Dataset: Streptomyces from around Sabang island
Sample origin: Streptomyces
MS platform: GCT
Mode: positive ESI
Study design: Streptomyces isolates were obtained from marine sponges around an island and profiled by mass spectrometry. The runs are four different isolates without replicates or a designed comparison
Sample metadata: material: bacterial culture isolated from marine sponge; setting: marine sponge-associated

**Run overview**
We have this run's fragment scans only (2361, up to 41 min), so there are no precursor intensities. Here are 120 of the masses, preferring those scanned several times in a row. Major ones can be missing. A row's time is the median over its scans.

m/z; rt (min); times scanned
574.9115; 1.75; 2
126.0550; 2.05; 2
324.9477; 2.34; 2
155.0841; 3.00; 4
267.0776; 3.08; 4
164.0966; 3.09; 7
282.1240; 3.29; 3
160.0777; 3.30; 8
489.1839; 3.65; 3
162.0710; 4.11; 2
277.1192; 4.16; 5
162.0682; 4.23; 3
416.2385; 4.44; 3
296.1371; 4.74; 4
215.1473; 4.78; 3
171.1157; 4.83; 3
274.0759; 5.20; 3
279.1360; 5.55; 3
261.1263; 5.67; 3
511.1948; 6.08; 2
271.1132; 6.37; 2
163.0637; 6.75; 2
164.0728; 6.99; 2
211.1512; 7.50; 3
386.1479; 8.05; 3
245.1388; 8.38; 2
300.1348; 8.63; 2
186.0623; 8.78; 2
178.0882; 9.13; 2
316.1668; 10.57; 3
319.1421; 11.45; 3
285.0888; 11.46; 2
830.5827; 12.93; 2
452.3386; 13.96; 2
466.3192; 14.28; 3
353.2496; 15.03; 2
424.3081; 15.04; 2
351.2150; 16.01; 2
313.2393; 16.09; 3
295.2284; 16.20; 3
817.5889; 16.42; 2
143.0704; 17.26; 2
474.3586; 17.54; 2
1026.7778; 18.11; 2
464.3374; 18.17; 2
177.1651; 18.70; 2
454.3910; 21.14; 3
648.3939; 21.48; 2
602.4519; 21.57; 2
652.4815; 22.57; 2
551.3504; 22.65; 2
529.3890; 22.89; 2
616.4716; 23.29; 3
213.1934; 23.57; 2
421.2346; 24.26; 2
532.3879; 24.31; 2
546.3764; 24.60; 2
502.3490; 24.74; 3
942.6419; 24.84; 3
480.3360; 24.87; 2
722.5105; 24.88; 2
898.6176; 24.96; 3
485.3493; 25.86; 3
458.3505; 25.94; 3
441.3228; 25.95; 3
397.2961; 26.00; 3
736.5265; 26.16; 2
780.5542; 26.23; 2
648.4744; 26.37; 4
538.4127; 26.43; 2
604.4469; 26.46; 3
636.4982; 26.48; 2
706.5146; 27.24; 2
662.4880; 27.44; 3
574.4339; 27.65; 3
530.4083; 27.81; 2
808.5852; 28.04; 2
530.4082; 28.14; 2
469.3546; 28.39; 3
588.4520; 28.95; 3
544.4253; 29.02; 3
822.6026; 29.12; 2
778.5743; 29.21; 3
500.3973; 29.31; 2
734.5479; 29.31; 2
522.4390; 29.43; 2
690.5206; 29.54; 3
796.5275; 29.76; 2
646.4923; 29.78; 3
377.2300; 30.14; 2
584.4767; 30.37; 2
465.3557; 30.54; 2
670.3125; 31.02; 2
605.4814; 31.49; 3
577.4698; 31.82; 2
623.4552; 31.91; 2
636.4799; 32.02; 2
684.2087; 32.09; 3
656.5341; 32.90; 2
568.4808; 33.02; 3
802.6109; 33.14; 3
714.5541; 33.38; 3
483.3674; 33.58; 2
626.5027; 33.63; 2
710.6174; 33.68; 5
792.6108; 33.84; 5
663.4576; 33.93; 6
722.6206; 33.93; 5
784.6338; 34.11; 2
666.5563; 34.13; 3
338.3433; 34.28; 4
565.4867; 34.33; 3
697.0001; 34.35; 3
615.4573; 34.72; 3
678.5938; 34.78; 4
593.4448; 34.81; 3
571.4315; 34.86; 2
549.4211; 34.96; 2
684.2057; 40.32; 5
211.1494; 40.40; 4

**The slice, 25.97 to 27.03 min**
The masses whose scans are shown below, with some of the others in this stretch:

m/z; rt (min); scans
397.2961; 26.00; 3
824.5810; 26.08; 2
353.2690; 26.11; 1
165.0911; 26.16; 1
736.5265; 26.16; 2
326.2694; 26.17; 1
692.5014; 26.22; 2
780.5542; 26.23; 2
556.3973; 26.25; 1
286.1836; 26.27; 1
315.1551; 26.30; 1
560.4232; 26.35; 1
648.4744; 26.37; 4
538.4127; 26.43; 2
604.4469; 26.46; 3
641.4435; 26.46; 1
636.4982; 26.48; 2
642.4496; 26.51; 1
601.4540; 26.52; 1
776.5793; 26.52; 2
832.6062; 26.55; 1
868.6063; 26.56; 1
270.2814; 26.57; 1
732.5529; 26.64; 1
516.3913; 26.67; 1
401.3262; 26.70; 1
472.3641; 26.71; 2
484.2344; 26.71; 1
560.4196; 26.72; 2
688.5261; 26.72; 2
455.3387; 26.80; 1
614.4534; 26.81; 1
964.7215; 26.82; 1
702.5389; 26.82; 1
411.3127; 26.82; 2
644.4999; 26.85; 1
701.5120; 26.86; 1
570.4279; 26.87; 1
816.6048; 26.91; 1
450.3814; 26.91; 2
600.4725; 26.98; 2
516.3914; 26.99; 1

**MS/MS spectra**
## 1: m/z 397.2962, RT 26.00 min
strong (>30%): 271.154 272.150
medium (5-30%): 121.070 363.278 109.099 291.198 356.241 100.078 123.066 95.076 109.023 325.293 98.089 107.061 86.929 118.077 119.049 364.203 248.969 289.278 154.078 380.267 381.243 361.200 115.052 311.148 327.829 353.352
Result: Ion formula C23H41O5+; adduct and structure open. Another ion of the same compound would help confirm this.

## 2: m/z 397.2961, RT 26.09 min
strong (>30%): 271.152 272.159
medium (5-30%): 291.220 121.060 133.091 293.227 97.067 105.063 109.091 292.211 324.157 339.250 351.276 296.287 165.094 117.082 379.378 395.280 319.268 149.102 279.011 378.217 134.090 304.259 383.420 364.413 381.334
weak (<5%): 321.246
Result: Tentative composition C23H41O5+. Another ion of the same compound would help confirm this.

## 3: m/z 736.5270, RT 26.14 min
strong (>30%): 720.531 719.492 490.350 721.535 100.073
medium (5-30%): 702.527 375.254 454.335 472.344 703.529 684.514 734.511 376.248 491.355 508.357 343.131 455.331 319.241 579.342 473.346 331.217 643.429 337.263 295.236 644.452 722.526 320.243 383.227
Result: Ranked ion formulas (unconfirmed): C40H76NNaO7P+ 0.13.

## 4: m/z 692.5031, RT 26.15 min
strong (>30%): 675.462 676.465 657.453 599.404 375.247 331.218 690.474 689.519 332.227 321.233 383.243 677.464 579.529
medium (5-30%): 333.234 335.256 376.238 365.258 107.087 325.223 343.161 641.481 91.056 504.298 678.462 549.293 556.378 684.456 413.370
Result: Tentative composition C36H70NO11+. This scan alone may not settle the call.

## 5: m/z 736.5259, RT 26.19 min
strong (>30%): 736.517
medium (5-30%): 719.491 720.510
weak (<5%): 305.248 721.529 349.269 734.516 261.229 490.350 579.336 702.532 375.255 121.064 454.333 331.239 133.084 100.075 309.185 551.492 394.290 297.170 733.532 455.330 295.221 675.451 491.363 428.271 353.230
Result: Ranked ion formulas (unconfirmed): C42H75NO7P+ 0.10.

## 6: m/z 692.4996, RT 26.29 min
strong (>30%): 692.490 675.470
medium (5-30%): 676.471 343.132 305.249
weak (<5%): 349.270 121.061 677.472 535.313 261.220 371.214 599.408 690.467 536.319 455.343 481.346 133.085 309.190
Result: Precursor loses NH3 to 675.470.

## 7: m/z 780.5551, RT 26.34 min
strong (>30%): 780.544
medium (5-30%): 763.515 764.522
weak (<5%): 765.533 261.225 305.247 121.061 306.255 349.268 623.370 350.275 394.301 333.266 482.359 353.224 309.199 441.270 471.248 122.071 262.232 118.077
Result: Ion formula C40H78NO13+; adduct and structure open.

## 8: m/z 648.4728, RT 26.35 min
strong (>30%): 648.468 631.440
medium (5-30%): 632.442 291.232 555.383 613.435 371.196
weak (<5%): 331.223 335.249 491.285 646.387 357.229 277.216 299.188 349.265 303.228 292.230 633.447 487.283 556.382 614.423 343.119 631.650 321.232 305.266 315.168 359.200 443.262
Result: Tentative composition C35H62N5O6+.
Peak formulas, by exact mass:
277.216: C18H29O2+
291.232: C19H31O2+
303.228: C15H31N2O4+
321.232: C22H29N2+
331.223: C16H31N2O5+
335.249: C23H31N2+
349.265: C24H33N2+
371.196: C16H27N4O6+
491.285: C25H39N4O6+
555.383: C33H51N2O5+
613.435: C35H57N4O5+
631.440: C35H59N4O6+
648.468: C35H62N5O6+ (precursor)

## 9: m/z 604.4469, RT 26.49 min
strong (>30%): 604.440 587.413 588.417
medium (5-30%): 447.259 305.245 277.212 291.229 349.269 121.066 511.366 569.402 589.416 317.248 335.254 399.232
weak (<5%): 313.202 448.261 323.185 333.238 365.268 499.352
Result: Tentative composition C32H62NO9+.
Possible structures for C32H58O9 [M+NH4]+ (probability):
CCCCCCCCCCc1ccc(OCCOCCOCCOCCOCCOCCOCCOCCO)cc1 (in silico) (0.16)
none of these (0.84)
Peak formulas, by exact mass:
121.066: C8H9O+
313.202: C17H29O5+
317.248: C21H33O2+
323.185: C18H27O5+
447.259: C22H39O9+
511.366: C29H51O7+
569.402: C32H57O8+
587.413: C32H59O9+
604.440: C32H62NO9+ (precursor)

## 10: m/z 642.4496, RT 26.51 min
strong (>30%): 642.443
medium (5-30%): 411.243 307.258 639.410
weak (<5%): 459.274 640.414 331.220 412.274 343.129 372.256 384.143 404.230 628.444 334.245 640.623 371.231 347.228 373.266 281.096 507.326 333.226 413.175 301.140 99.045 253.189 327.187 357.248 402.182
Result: Low-mass fragments fit 99.045 C5H7O2+.

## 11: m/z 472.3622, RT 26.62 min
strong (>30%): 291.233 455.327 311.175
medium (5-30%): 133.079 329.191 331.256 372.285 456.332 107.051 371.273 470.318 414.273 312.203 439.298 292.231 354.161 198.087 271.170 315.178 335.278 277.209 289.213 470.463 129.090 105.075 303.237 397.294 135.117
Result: Low-mass fragments fit 135.117 C10H15+, 107.051 C7H7O+.

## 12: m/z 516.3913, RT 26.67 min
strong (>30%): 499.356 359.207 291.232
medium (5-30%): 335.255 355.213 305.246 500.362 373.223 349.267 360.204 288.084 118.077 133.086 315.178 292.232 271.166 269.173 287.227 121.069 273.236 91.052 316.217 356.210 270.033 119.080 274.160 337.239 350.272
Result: C28H54NO7+; most likely C28H50O7 as [M+NH4]+. No structure assigned. Much of the strong signal is not assigned to this ion.

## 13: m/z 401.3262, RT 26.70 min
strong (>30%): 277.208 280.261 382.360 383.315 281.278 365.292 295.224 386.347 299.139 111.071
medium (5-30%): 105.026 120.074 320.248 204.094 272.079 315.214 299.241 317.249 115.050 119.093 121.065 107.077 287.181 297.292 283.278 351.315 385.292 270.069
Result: Precursor loses H2O to 383.315. Low-mass fragments fit 115.050 C4H7N2O2+.

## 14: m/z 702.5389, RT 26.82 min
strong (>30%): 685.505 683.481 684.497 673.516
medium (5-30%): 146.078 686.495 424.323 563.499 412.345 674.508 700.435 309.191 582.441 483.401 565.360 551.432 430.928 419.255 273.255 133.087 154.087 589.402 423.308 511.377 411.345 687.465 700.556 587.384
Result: Precursor loses C2H4 to 674.508. Low-mass fragments fit 133.087 C6H13O3+.

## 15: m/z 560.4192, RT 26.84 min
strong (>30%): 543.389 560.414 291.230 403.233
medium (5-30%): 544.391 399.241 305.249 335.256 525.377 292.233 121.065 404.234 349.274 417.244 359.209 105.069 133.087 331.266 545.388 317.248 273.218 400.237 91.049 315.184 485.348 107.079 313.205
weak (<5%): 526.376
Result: Precursor loses NH3 to 543.389.

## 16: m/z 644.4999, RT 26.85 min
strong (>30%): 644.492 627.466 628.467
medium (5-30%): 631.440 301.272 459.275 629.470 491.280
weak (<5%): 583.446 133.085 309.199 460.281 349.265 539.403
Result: Tentative composition C32H70NO11+.
Peak formulas, by exact mass:
583.446: C30H63O10+
627.466: C32H67O11+
644.492: C32H70NO11+ (precursor)

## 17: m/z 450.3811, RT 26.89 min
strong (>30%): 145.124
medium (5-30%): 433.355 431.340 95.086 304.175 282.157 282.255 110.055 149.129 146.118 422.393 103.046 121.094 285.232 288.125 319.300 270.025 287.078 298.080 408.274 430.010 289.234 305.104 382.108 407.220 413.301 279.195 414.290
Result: Tentative composition C24H52NO6+. Much of the strong signal is not assigned to this ion.

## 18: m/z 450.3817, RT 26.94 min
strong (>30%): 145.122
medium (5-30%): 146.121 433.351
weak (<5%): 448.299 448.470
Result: Tentative composition C24H52NO6+.
Peak formulas, by exact mass:
145.122: C8H17O2+
433.351: C24H49O6+

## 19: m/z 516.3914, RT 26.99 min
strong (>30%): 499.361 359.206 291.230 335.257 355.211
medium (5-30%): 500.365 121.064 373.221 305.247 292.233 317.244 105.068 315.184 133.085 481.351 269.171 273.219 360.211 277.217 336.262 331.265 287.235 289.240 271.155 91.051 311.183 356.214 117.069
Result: C28H54NO7+; most likely C28H50O7 as [M+NH4]+. No structure assigned.

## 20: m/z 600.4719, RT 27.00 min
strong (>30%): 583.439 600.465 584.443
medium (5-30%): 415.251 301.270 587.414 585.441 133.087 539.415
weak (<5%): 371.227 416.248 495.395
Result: Ion formula C30H66NO10+; adduct and structure open.

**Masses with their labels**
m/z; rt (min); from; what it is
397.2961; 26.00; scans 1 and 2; probably C23H41O5+, in a PEG-type series, so probably a contaminant
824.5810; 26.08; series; probably a PEG-type polymer or detergent, one of a series with steps of C2H4O
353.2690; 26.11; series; probably a PEG-type polymer or detergent, one of a series with steps of C2H4O
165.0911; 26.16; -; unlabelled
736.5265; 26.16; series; probably a PEG-type polymer or detergent, one of a series with steps of C2H4O
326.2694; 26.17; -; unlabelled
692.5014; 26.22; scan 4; tentatively C36H70NO11+, in a PEG-type series, so probably a contaminant
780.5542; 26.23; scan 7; probably C40H78NO13+, in a PEG-type series, so probably a contaminant
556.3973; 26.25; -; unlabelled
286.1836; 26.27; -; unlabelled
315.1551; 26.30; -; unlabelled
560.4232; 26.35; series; probably a PEG-type polymer or detergent, one of a series with steps of C2H4O
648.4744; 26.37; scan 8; tentatively C35H62N5O6+
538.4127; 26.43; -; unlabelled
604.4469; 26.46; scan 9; tentatively C32H62NO9+, in a PEG-type series, so probably a contaminant
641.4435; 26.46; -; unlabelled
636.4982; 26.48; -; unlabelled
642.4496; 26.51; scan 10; unlabelled
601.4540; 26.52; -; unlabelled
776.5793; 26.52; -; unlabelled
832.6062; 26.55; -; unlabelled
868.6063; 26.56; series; probably a PEG-type polymer or detergent, one of a series with steps of C2H4O
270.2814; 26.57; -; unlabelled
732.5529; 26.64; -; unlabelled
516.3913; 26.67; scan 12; probably C28H50O7 [M+NH4]+ (the spectrum may be mixed), in a PEG-type series, so probably a contaminant
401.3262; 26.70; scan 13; unlabelled
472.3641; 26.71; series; probably a PEG-type polymer or detergent, one of a series with steps of C2H4O
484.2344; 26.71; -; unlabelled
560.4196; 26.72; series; probably a PEG-type polymer or detergent, one of a series with steps of C2H4O
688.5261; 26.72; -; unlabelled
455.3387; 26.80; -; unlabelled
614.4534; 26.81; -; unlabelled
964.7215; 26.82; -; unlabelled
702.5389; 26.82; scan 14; unlabelled
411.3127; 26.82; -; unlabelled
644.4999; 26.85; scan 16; tentatively C32H70NO11+
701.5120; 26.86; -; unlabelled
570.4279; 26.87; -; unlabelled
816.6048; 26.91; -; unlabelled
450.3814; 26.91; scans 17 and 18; tentatively C24H52NO6+ (the spectrum may be mixed)
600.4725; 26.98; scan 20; probably C30H66NO10+
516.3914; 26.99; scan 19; probably C28H50O7 [M+NH4]+, in a PEG-type series, so probably a contaminant